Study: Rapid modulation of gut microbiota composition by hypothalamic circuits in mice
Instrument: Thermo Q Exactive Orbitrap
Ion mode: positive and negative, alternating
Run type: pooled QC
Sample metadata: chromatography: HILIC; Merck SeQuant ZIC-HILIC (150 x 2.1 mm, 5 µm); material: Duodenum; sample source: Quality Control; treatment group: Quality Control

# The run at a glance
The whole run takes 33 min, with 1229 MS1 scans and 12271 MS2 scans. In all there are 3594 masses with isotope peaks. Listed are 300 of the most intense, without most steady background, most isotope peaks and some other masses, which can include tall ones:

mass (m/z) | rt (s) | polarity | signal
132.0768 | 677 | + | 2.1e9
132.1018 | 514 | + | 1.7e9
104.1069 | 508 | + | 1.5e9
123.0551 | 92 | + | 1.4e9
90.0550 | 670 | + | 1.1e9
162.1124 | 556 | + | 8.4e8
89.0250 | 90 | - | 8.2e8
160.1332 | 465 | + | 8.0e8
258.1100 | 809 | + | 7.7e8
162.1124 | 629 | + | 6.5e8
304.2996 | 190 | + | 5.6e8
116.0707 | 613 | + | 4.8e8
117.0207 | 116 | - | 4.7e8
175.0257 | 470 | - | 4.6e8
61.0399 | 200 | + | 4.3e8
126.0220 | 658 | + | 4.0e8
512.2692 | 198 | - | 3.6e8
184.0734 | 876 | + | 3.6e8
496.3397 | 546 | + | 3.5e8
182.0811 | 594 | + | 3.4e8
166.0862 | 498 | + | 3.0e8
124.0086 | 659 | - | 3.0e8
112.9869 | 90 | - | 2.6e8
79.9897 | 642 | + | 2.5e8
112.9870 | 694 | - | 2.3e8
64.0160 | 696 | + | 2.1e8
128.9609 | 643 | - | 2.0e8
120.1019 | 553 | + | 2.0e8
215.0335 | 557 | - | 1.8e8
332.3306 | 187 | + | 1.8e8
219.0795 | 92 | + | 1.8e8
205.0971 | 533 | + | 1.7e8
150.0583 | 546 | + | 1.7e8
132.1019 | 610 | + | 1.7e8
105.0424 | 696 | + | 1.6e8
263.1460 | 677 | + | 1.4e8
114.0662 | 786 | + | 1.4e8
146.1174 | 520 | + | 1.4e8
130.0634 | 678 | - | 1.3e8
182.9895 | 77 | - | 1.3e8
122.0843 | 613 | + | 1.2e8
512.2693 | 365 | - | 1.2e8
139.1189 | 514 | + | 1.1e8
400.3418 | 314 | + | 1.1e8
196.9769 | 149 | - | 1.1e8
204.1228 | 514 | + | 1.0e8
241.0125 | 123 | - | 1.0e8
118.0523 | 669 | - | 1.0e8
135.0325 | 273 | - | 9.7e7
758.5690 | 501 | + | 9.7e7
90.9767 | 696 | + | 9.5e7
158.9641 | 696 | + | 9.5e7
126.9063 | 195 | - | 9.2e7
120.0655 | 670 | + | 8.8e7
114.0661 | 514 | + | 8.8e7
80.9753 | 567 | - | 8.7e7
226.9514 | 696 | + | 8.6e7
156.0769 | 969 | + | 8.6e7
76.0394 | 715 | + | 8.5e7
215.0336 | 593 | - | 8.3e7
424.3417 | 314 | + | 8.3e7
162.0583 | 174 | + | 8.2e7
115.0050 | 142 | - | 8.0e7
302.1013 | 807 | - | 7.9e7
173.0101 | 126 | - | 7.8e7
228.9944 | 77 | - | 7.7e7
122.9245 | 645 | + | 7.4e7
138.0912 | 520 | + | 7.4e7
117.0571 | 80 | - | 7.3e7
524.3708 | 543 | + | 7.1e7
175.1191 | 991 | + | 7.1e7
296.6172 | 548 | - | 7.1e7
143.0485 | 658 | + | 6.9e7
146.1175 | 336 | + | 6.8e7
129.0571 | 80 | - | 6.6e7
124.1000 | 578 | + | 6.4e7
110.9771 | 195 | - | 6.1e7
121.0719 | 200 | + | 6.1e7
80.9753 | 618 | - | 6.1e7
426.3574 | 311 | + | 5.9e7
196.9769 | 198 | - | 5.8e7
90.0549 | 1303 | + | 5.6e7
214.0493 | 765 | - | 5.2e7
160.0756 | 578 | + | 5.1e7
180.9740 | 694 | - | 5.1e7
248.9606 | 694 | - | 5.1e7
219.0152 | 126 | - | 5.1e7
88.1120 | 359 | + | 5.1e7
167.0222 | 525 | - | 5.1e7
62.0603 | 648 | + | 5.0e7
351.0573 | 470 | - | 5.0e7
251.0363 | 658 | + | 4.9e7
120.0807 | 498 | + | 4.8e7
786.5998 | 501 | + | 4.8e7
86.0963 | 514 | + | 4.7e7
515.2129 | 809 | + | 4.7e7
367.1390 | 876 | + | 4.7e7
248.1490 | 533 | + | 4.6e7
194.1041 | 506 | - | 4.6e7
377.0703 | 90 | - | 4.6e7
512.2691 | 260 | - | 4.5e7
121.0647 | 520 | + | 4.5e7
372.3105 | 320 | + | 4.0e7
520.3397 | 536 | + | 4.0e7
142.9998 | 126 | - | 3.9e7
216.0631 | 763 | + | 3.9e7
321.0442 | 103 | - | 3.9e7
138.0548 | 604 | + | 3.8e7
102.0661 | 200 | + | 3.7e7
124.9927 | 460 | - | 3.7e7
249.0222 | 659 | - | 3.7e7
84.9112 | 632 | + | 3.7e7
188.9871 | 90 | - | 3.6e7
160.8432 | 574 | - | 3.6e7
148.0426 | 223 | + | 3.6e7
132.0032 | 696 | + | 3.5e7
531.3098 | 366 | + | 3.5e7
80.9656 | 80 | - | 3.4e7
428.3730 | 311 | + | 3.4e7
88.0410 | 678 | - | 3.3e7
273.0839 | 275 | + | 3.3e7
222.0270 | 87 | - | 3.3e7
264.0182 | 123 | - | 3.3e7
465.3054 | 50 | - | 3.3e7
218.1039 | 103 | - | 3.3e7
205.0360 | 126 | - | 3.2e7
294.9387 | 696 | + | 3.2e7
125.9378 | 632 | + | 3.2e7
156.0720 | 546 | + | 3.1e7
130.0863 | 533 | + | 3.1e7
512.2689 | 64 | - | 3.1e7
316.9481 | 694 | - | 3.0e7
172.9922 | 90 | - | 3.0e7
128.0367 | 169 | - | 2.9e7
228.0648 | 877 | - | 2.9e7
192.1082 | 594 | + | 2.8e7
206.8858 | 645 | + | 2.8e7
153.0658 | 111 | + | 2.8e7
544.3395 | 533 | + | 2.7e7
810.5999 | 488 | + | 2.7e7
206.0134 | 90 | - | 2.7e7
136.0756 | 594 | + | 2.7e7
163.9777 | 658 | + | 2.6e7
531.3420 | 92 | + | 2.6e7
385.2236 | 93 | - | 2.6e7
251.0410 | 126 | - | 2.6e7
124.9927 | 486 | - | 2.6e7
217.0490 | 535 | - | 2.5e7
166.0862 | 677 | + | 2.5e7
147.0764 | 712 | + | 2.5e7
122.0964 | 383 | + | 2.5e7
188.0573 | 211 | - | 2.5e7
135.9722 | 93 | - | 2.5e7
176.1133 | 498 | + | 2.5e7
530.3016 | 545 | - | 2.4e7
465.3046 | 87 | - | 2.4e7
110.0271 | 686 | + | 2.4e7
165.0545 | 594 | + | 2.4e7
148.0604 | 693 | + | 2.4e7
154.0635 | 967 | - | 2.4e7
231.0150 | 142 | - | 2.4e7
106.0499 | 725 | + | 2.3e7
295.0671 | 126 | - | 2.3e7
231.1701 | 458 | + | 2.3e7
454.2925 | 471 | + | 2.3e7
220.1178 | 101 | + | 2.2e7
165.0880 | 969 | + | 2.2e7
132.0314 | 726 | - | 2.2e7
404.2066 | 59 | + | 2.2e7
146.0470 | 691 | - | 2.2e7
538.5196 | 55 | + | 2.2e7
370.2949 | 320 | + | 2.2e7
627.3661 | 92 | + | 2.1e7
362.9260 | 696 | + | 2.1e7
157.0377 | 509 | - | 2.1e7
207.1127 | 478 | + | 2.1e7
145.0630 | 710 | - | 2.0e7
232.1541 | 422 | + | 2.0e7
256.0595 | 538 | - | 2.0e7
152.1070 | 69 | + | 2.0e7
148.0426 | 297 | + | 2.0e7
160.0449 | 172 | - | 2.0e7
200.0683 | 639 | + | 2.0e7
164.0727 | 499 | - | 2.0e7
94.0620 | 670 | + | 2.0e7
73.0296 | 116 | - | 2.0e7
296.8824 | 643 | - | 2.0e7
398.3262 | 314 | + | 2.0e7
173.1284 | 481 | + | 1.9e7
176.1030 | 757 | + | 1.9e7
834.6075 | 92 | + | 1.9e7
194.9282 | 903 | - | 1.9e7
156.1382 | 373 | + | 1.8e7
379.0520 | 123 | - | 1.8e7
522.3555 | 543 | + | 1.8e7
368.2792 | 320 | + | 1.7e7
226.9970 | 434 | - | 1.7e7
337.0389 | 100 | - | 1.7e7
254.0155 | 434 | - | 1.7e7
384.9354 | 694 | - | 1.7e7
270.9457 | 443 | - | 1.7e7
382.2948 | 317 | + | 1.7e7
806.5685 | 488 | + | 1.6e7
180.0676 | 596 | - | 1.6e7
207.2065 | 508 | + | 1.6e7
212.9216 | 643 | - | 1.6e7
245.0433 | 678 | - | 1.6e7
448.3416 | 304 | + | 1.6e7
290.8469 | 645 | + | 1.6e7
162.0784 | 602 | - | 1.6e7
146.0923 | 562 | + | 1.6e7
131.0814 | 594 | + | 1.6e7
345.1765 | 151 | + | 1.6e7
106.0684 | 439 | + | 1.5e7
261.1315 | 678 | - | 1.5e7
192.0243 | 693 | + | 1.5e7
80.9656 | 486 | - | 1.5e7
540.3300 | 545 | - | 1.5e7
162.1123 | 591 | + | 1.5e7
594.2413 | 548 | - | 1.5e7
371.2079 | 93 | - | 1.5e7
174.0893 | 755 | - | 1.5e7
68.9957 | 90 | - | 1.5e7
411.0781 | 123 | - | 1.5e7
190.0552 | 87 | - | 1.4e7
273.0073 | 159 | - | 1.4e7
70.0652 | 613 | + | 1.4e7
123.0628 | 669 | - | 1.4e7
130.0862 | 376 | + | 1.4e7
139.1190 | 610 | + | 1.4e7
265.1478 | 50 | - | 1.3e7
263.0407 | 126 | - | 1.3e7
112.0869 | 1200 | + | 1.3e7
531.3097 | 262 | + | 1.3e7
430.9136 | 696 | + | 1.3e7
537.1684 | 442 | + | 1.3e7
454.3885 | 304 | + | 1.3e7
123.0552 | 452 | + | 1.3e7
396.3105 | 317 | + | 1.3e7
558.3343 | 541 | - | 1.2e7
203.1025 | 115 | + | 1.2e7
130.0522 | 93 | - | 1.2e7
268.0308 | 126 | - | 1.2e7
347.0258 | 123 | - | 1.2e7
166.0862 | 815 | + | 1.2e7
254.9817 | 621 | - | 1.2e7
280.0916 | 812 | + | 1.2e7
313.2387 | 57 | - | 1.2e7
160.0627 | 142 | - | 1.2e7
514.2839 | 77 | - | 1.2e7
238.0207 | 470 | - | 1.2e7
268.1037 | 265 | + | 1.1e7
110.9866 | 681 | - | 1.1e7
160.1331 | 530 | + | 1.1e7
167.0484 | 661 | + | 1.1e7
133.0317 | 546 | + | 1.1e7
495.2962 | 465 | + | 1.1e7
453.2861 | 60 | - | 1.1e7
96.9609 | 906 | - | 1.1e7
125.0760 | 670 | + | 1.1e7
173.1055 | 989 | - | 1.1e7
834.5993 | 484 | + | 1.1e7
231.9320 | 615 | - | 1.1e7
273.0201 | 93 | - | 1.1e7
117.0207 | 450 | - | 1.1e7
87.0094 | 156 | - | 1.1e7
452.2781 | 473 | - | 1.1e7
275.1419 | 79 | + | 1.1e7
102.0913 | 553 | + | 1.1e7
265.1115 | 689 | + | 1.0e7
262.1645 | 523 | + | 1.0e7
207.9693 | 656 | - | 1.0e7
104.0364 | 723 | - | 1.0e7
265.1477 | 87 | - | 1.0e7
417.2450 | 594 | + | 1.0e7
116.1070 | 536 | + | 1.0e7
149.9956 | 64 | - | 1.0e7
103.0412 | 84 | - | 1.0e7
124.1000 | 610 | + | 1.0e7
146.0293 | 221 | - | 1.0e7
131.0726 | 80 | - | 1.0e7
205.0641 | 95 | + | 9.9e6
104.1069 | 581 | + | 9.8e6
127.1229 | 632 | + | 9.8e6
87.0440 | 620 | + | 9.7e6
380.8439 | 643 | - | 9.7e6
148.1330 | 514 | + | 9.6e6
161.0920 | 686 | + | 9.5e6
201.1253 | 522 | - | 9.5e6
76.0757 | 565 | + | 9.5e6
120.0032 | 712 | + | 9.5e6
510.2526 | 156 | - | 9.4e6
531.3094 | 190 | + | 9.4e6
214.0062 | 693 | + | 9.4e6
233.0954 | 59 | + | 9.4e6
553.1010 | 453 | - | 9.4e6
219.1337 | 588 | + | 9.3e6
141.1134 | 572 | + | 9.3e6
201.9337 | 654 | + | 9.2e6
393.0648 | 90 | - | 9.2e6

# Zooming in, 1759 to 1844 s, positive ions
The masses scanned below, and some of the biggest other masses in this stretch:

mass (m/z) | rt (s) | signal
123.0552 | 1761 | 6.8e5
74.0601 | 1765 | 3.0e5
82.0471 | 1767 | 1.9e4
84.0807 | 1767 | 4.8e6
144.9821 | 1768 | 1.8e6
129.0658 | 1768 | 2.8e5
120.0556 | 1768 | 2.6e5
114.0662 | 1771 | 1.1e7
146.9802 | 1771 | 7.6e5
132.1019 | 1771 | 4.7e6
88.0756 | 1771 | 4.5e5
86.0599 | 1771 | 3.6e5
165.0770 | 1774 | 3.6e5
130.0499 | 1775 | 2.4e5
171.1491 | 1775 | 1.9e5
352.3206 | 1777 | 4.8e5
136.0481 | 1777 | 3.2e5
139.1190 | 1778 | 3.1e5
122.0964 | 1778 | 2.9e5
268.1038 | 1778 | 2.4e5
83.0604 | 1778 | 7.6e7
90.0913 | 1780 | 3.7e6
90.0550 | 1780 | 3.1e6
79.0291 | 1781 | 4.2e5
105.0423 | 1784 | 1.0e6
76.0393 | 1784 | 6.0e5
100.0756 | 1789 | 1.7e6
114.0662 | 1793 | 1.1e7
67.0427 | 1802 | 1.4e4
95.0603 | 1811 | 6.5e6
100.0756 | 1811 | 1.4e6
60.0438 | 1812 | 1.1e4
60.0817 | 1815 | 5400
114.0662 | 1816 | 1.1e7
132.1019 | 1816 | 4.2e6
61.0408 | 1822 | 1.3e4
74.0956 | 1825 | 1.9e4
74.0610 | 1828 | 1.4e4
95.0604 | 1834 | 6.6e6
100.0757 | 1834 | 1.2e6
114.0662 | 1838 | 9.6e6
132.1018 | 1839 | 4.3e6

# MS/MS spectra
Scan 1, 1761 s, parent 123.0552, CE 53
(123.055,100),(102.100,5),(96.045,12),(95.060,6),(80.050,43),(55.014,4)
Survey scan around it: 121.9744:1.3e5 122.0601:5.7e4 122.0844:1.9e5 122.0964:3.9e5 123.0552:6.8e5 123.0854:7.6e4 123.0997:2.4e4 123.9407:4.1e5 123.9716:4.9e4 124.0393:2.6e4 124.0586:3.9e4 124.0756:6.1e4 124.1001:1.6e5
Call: Likely Nicotinamide, NC(=O)c1cccnc1 (C6H6N2O, [M+H]+). Class: Pyridines and derivatives.
Assigned peaks: m/z 80.050 C5H6N+ loss of HNCO | m/z 95.060 C5H7N2+ loss of CO | m/z 96.045 C5H6NO+ loss of HCN | m/z 123.055 C6H7N2O+ (precursor)
Ranked candidates for C6H6N2O [M+H]+: Nicotinamide, NC(=O)c1cccnc1 (0.70) | Isonicotinamide, NC(=O)c1ccncc1 (0.04) | not listed (0.26)

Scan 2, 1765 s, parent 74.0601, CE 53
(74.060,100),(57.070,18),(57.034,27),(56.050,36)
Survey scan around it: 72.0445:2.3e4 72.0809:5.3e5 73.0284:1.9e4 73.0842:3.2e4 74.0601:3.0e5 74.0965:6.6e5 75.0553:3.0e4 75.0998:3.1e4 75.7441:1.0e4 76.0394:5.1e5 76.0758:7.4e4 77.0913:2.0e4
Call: Ion C3H8NO+, likely [M+H]+ of C3H7NO; structure open. The spectrum may be mixed.
Assigned peaks: m/z 56.050 C3H6N+ loss of H2O | m/z 57.034 C3H5O+ loss of NH3 | m/z 74.060 C3H8NO+ (precursor)
Ranked candidates for C3H7NO [M+H]+: Aminoacetone, CC(=O)CN (0.32) | not listed (0.68)

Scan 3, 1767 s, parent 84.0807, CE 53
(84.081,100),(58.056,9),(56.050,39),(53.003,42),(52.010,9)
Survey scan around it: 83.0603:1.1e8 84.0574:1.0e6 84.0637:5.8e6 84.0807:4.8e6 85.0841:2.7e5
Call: The ion is C5H10N+. Possibly formed in the source. The spectrum may be mixed.

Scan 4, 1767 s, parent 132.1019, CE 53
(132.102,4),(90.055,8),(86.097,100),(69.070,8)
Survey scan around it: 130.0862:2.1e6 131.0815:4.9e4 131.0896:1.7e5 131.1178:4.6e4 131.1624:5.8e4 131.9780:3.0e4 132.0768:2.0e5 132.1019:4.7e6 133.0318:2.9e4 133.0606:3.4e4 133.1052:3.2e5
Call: Tentatively Leucine, CC(C)CC(N)C(=O)O or a related isomer (C6H13NO2, [M+H]+). Class: Carboxylic acids and derivatives.
Assigned peaks: m/z 69.070 C5H9+ loss of CH5NO2 | m/z 86.097 C5H12N+ loss of CH2O2 | m/z 90.055 C3H8NO2+ loss of C3H6 | m/z 132.102 C6H14NO2+ (precursor)
Ranked candidates for C6H13NO2 [M+H]+: Leucine, CC(C)CC(N)C(=O)O (0.39) | Isoleucine, CCC(C)C(N)C(=O)O (0.10) | not listed (0.51)

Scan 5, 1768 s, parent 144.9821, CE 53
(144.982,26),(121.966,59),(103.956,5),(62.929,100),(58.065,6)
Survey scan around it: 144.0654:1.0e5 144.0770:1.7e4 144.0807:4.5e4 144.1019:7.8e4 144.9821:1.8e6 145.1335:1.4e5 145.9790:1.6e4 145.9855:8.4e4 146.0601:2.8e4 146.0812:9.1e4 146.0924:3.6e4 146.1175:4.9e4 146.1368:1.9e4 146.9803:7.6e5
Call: Reads as inorganic or metal-containing ion.

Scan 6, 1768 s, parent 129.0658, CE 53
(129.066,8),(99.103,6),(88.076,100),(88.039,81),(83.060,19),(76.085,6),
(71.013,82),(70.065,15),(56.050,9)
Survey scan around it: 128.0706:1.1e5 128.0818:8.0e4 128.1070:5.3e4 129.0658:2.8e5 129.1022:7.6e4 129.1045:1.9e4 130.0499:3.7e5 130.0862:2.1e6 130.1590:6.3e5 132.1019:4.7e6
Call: The ion is C5H9N2O2+. Class: Carboxylic acids and derivatives.
Assigned peaks: m/z 56.050 C3H6N+ loss of C2H3NO2 | m/z 70.065 C4H8N+ loss of CHNO2 | m/z 71.013 C3H3O2+ loss of C2H6N2 | m/z 83.060 C4H7N2+ loss of CH2O2 | m/z 88.039 C3H6NO2+ loss of C2H3N | m/z 129.066 C5H9N2O2+ (precursor)

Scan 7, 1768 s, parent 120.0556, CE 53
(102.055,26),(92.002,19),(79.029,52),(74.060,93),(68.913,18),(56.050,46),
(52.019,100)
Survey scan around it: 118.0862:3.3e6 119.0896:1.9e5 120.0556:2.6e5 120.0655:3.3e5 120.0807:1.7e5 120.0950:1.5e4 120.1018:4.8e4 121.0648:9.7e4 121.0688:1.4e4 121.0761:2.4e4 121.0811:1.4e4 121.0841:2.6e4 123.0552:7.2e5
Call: The ion is C6H6N3+. The spectrum may be mixed.

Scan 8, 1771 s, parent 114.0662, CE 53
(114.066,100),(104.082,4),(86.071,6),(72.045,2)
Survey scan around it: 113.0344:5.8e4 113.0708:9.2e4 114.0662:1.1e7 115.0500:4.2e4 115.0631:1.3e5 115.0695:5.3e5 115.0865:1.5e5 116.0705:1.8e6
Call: Likely Creatinine, CN1CC(=O)NC1=N (C4H7N3O, [M+H]+).
Assigned peaks: m/z 72.045 C3H6NO+ loss of CH2N2 | m/z 86.071 C3H8N3+ loss of CO | m/z 114.066 C4H8N3O+ (precursor)
Ranked candidates: Creatinine, CN1CC(=O)NC1=N as [M+H]+ (0.71) | Creatine, CN(CC(=O)O)C(=N)N as [M+H-H2O]+ (0.05) | not listed (0.24)

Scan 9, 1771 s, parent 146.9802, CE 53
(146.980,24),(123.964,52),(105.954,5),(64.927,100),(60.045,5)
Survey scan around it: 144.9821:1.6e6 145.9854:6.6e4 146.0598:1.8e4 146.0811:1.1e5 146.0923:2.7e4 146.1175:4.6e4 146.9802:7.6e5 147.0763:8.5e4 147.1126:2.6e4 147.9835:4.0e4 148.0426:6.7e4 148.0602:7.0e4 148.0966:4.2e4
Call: Reads as inorganic or metal-containing ion.

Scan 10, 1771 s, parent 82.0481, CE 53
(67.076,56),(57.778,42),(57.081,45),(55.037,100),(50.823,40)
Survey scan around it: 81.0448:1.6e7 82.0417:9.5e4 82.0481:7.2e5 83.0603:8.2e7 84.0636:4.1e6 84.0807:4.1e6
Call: The ion is C4H5N2+. The selected precursor is its M+1 isotope peak.

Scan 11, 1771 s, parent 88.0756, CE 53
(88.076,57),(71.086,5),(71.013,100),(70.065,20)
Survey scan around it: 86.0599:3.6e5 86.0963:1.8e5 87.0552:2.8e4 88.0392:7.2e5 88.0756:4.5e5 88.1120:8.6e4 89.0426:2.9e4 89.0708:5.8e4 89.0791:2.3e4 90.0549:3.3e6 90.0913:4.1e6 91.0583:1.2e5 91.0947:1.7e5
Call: Ion C4H10NO+, likely [M+H]+ of C4H9NO; structure open. The spectrum may be mixed.

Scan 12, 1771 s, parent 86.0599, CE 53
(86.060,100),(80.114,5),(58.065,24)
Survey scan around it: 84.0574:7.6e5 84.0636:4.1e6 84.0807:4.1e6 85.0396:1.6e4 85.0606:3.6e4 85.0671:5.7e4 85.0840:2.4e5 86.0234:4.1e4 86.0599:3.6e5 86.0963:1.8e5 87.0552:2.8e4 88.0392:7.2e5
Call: The ion is C4H8NO+. A better scan would help confirm this.
Assigned peaks: m/z 58.065 C3H8N+ loss of CO | m/z 86.060 C4H8NO+ (precursor)

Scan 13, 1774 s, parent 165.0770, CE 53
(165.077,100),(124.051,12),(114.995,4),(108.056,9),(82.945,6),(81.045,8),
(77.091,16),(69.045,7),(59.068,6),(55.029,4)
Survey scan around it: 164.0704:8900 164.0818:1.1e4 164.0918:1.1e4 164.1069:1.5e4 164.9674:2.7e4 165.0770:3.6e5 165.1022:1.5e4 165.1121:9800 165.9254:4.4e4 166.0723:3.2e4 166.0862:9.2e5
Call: The ion is C7H9N4O+.
Assigned peaks: m/z 55.029 C2H3N2+ | m/z 69.045 C3H5N2+ loss of C4H4N2O | m/z 81.045 C4H5N2+ loss of C3H4N2O | m/z 108.056 C5H6N3+ loss of C2H3NO | m/z 124.051 C5H6N3O+ loss of C2H3N | m/z 165.077 C7H9N4O+ (precursor)

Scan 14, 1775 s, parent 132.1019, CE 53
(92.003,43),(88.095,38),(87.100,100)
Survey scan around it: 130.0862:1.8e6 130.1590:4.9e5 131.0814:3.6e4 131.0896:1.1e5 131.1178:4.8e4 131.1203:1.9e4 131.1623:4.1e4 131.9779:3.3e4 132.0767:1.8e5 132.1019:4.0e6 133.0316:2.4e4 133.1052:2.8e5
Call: The ion is C6H14NO2+. Much of the strong signal is not assigned to this ion.

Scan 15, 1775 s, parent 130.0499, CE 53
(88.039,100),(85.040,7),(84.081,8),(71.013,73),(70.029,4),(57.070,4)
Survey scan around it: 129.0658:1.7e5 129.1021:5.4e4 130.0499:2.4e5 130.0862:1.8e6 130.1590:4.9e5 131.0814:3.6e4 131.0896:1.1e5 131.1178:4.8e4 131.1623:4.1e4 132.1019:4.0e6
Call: Ion C5H8NO3+, likely [M+H]+ of C5H7NO3; structure open. The spectrum may be mixed.
Assigned peaks: m/z 70.029 C3H4NO+ loss of C2H4O2 | m/z 71.013 C3H3O2+ loss of C2H5NO | m/z 88.039 C3H6NO2+ loss of C2H2O

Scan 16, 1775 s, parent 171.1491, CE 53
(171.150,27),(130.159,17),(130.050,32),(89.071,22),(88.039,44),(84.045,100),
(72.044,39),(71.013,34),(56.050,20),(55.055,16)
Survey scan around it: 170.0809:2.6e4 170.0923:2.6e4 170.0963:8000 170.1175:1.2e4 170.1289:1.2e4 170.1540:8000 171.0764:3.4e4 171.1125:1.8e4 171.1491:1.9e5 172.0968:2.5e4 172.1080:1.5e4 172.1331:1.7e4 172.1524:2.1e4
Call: Ion C9H19N2O+, likely [M+H]+ of C9H18N2O; structure open.
Assigned peaks: m/z 55.055 C4H7+ | m/z 56.050 C3H6N+ | m/z 72.044 C3H6NO+ loss of C6H13N | m/z 84.045 C4H6NO+ loss of C5H13N | m/z 89.071 C3H9N2O+ loss of C6H10 | m/z 171.150 C9H19N2O+ (precursor)
Ranked candidates for C9H18N2O [M+H]+: 3-Cyclohexyl-1,1-dimethylurea, CN(C)C(=O)NC1CCCCC1 (0.38) | N,N,4,4,6-pentamethyl-5,6-dihydro-1,3-oxazin-2-amine, CC1CC(C)(C)N=C(N(C)C)O1 (0.04) | not listed (0.58)

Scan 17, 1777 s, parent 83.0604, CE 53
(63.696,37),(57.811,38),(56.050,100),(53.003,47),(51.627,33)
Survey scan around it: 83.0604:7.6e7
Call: Ion C4H7N2+, likely [M+H]+ of C4H6N2; structure open. Much of the strong signal is not assigned to this ion.

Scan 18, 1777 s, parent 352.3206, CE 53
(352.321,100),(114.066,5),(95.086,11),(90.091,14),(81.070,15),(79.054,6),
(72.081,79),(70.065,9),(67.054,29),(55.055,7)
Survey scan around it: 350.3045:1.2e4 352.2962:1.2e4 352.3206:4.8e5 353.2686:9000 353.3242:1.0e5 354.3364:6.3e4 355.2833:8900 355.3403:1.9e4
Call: Tentatively 2-(dimethylamino)ethyl (9Z,12Z)-octadeca-9,12-dienoate, CCCCCC=CCC=CCCCCCCCC(=O)OCCN(C)C or a related isomer (C22H41NO2, [M+H]+). Class: Fatty Acyls.
Assigned peaks: m/z 55.055 C4H7+ | m/z 67.054 C5H7+ | m/z 70.065 C4H8N+ | m/z 72.081 C4H10N+ | m/z 79.054 C6H7+ | m/z 81.070 C6H9+ | m/z 90.091 C4H12NO+ | m/z 95.086 C7H11+ | m/z 352.321 C22H42NO2+ (precursor)

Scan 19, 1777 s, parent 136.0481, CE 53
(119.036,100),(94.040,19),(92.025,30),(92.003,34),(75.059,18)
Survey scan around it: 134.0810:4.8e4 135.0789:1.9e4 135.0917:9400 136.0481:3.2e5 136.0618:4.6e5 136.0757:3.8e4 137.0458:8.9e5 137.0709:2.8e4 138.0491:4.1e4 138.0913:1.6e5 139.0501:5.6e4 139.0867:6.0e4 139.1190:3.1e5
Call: The ion is C4H7N3NaO+. This ion alone may not settle the call. The spectrum may be mixed.

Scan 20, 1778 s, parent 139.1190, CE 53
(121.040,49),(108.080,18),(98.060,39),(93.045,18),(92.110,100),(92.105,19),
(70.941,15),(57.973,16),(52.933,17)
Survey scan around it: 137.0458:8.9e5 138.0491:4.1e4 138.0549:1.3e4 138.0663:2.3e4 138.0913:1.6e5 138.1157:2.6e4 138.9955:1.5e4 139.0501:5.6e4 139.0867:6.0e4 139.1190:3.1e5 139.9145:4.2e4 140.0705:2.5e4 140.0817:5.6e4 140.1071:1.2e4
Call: Unassigned.

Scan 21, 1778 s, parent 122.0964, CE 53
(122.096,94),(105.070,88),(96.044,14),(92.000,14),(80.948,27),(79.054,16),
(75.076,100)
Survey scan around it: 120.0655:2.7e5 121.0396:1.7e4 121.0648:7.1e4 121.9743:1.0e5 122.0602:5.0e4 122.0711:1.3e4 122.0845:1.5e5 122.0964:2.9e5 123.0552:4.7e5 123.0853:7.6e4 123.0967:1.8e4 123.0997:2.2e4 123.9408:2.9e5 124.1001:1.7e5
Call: The ion is C8H12N+. The spectrum may be mixed.

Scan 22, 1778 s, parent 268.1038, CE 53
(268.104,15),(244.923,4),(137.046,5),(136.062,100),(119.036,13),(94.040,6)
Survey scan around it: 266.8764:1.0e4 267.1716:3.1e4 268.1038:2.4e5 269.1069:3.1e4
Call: Likely Adenosine, Nc1ncnc2c1ncn2C1OC(CO)C(O)C1O (C10H13N5O4, [M+H]+).
Assigned peaks: m/z 94.040 C4H4N3+ | m/z 119.036 C5H3N4+ | m/z 136.062 C5H6N5+ protonated adenine | m/z 137.046 C5H5N4O+ | m/z 268.104 C10H14N5O4+ (precursor)
Ranked candidates for C10H13N5O4 [M+H]+: Adenosine, Nc1ncnc2c1ncn2C1OC(CO)C(O)C1O (0.84) | not listed (0.16)

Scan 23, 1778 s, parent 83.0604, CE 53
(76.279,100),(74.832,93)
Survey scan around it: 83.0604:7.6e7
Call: The ion is C4H7N2+. A better scan would help confirm this. Much of the strong signal is not assigned to this ion.

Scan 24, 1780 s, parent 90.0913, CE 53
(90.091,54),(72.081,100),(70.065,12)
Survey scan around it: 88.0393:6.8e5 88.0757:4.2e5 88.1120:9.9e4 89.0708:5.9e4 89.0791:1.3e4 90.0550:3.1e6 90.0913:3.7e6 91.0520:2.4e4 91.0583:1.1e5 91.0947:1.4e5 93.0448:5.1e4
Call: Likely Dimethylethanolamine, CN(C)CCO (C4H11NO, [M+H]+).
Assigned peaks: m/z 72.081 C4H10N+ loss of H2O | m/z 90.091 C4H12NO+ (precursor)
Ranked candidates for C4H11NO [M+H]+: Dimethylethanolamine, CN(C)CCO (0.77) | not listed (0.23)

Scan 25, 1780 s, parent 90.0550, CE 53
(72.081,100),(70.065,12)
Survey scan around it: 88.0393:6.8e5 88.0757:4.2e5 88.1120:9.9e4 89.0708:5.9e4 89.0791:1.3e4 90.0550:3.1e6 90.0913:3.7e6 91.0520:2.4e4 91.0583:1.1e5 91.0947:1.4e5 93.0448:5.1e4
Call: The ion is C3H8NO2+. Much of the strong signal is not assigned to this ion. The spectrum may be mixed.

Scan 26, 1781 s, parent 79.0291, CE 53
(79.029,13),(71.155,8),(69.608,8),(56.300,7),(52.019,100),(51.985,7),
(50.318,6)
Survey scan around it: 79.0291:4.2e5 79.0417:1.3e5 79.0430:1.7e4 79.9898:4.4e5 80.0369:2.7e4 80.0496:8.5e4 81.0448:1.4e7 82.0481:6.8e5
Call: Ion C4H3N2+, likely [M+H]+ of C4H2N2; structure open. A better scan would help confirm this.
Assigned peaks: m/z 52.019 C3H2N+ loss of HCN | m/z 79.029 C4H3N2+ (precursor)

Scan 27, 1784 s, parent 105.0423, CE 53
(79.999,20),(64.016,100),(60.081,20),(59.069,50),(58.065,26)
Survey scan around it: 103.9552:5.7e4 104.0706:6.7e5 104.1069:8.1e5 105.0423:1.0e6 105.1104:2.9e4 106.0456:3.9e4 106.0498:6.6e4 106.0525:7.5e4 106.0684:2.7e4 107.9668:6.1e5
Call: Tentative composition C4H6N2Na+.

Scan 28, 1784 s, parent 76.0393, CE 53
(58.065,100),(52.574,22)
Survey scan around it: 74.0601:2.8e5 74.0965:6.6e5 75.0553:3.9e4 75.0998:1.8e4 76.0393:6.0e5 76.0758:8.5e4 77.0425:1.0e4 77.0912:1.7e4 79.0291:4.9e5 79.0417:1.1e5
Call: Tentative composition C2H6NO2+. A better scan would help confirm this. Much of the strong signal is not assigned to this ion.

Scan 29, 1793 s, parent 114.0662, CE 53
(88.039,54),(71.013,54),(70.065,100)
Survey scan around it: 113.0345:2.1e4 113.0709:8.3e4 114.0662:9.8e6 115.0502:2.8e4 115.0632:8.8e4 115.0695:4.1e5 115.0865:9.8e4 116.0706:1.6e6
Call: Ion C4H8N3O+, likely [M+H]+ of C4H7N3O; structure open.

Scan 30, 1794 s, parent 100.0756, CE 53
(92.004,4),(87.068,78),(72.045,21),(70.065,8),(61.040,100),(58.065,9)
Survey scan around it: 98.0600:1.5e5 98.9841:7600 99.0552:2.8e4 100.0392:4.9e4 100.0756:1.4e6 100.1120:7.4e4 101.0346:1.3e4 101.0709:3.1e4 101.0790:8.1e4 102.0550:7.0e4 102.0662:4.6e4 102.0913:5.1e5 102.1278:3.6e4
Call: The ion is C5H10NO+. Much of the strong signal is not assigned to this ion.

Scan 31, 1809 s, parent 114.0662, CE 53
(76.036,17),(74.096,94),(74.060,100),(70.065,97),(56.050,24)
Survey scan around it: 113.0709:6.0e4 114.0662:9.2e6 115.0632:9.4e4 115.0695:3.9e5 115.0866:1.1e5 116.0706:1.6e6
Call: Tentative composition C4H8N3O+. A better scan would help confirm this.

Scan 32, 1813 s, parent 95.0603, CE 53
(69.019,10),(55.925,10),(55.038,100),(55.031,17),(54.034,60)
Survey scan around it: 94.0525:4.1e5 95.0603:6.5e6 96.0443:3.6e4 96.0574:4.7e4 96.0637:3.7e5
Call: The ion is C5H7N2+. Much of the strong signal is not assigned to this ion.

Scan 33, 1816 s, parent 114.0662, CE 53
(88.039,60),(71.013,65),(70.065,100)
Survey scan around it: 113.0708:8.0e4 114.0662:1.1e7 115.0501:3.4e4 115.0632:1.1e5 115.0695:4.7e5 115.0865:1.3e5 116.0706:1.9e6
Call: Ion C4H8N3O+, likely [M+H]+ of C4H7N3O; structure open.

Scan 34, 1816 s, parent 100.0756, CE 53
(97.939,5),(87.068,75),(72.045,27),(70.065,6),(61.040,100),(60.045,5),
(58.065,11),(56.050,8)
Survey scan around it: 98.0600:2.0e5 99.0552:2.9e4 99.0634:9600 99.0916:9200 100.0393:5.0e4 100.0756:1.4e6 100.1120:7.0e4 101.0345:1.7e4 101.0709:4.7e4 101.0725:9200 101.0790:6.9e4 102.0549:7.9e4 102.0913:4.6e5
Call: The ion is C5H10NO+.
Assigned peaks: m/z 56.050 C3H6N+ loss of C2H4O | m/z 58.065 C3H8N+ loss of C2H2O | m/z 60.045 C2H6NO+ loss of C3H4 | m/z 70.065 C4H8N+ loss of CH2O | m/z 72.045 C3H6NO+ loss of C2H4

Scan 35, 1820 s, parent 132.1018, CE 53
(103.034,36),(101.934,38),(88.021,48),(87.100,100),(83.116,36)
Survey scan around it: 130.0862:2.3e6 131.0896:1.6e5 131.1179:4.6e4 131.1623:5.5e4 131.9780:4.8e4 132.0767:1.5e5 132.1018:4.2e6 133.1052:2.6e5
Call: The ion is C6H14NO2+. Much of the strong signal is not assigned to this ion.

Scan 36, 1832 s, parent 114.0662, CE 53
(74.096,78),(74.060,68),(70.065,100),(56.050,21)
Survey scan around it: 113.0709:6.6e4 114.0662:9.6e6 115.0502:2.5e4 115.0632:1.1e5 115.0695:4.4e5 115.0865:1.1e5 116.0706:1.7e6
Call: Tentative composition C4H8N3O+. A better scan would help confirm this.

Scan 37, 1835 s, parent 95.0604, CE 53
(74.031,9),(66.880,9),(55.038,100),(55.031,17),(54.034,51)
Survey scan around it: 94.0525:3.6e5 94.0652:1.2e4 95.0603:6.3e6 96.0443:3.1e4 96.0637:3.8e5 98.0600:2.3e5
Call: The ion is C5H7N2+. Much of the strong signal is not assigned to this ion.

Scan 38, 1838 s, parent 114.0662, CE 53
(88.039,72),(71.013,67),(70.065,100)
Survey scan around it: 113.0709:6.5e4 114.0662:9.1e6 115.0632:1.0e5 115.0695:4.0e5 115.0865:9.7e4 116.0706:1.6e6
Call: Ion C4H8N3O+, likely [M+H]+ of C4H7N3O; structure open.

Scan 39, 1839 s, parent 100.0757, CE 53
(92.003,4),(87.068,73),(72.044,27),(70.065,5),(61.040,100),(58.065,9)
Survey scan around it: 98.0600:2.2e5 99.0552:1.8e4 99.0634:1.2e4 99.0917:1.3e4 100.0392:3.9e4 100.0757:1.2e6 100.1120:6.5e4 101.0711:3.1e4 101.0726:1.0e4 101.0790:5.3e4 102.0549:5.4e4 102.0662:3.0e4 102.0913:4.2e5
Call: The ion is C5H10NO+. Much of the strong signal is not assigned to this ion.

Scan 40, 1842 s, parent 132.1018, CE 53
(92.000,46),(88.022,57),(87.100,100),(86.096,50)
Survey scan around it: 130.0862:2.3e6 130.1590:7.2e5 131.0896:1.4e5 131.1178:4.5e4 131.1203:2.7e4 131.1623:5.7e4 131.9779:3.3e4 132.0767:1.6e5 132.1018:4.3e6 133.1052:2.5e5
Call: Ion C6H14NO2+, likely [M+H]+ of C6H13NO2; structure open. Much of the strong signal is not assigned to this ion.

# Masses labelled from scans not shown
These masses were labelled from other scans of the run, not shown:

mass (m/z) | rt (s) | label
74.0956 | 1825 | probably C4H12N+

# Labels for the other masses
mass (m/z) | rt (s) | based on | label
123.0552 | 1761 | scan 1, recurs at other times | likely Nicotinamide, C6H6N2O [M+H]+ (perhaps background, or a peak's tail)
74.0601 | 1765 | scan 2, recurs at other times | probably C3H7NO [M+H]+ (the spectrum may be mixed) (perhaps background, or a peak's tail)
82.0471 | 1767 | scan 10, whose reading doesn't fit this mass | unknown
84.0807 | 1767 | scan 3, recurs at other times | probably C5H10N+ (the spectrum may be mixed) (perhaps background, or a peak's tail)
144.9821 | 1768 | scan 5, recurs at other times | probably an inorganic or metal-containing ion (perhaps background, or a peak's tail)
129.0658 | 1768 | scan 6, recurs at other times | C5H9N2O2+ (perhaps background, or a peak's tail)
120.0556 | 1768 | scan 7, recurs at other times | probably C6H6N3+ (the spectrum may be mixed) (perhaps background, or a peak's tail)
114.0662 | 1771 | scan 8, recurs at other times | likely Creatinine, C4H7N3O [M+H]+ (perhaps background, or a peak's tail)
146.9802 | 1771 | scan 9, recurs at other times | probably an inorganic or metal-containing ion (perhaps background, or a peak's tail)
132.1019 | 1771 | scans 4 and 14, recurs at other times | tentatively Leucine or an isomer, C6H13NO2 [M+H]+ (perhaps background, or a peak's tail)
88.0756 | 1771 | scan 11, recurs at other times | probably C4H9NO [M+H]+ (the spectrum may be mixed) (perhaps background, or a peak's tail)
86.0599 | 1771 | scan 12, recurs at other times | probably C4H8NO+ (perhaps background, or a peak's tail)
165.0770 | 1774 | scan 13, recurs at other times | C7H9N4O+ (perhaps background, or a peak's tail)
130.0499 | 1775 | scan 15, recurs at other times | probably C5H7NO3 [M+H]+ (the spectrum may be mixed) (perhaps background, or a peak's tail)
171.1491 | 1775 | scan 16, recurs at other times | probably C9H18N2O [M+H]+ (perhaps background, or a peak's tail)
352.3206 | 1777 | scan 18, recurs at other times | tentatively 2-(dimethylamino)ethyl (9Z,12Z)-octadeca-9,12-dienoate or an isomer, C22H41NO2 [M+H]+ (perhaps background, or a peak's tail)
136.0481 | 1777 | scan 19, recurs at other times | probably C4H7N3NaO+ (the spectrum may be mixed) (perhaps background, or a peak's tail)
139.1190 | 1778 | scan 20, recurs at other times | unknown (perhaps background, or a peak's tail)
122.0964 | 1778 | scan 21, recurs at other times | probably C8H12N+ (the spectrum may be mixed) (perhaps background, or a peak's tail)
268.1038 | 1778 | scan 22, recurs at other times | likely Adenosine, C10H13N5O4 [M+H]+ (perhaps background, or a peak's tail)
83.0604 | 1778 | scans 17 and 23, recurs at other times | probably C4H6N2 [M+H]+ (the spectrum may be mixed) (perhaps background, or a peak's tail)
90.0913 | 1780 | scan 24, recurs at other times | likely Dimethylethanolamine, C4H11NO [M+H]+ (perhaps background, or a peak's tail)
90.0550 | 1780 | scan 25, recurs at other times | probably C3H8NO2+ (the spectrum may be mixed) (perhaps background, or a peak's tail)
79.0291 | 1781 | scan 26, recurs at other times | probably C4H2N2 [M+H]+ (perhaps background, or a peak's tail)
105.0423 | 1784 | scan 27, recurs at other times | tentatively C4H6N2Na+ (perhaps background, or a peak's tail)
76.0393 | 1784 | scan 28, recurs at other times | tentatively C2H6NO2+ (the spectrum may be mixed) (perhaps background, or a peak's tail)
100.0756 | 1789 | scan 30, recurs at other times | probably C5H10NO+ (the spectrum may be mixed) (perhaps background, or a peak's tail)
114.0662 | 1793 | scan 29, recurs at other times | probably C4H7N3O [M+H]+ (perhaps background, or a peak's tail)
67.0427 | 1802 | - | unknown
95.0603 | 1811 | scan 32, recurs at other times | probably C5H7N2+ (the spectrum may be mixed) (perhaps background, or a peak's tail)
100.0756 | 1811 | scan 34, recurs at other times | C5H10NO+ (perhaps background, or a peak's tail)
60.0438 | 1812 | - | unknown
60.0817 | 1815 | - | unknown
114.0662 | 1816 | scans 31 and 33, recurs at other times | probably C4H7N3O [M+H]+ (perhaps background, or a peak's tail)
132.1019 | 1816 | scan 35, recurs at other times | probably C6H14NO2+ (the spectrum may be mixed) (perhaps background, or a peak's tail)
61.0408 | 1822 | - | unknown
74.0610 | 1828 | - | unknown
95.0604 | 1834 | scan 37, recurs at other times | probably C5H7N2+ (the spectrum may be mixed) (perhaps background, or a peak's tail)
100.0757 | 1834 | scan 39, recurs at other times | probably C5H10NO+ (the spectrum may be mixed) (perhaps background, or a peak's tail)
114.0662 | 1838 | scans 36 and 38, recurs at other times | probably C4H7N3O [M+H]+ (perhaps background, or a peak's tail)
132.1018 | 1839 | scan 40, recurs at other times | probably C6H13NO2 [M+H]+ (the spectrum may be mixed) (perhaps background, or a peak's tail)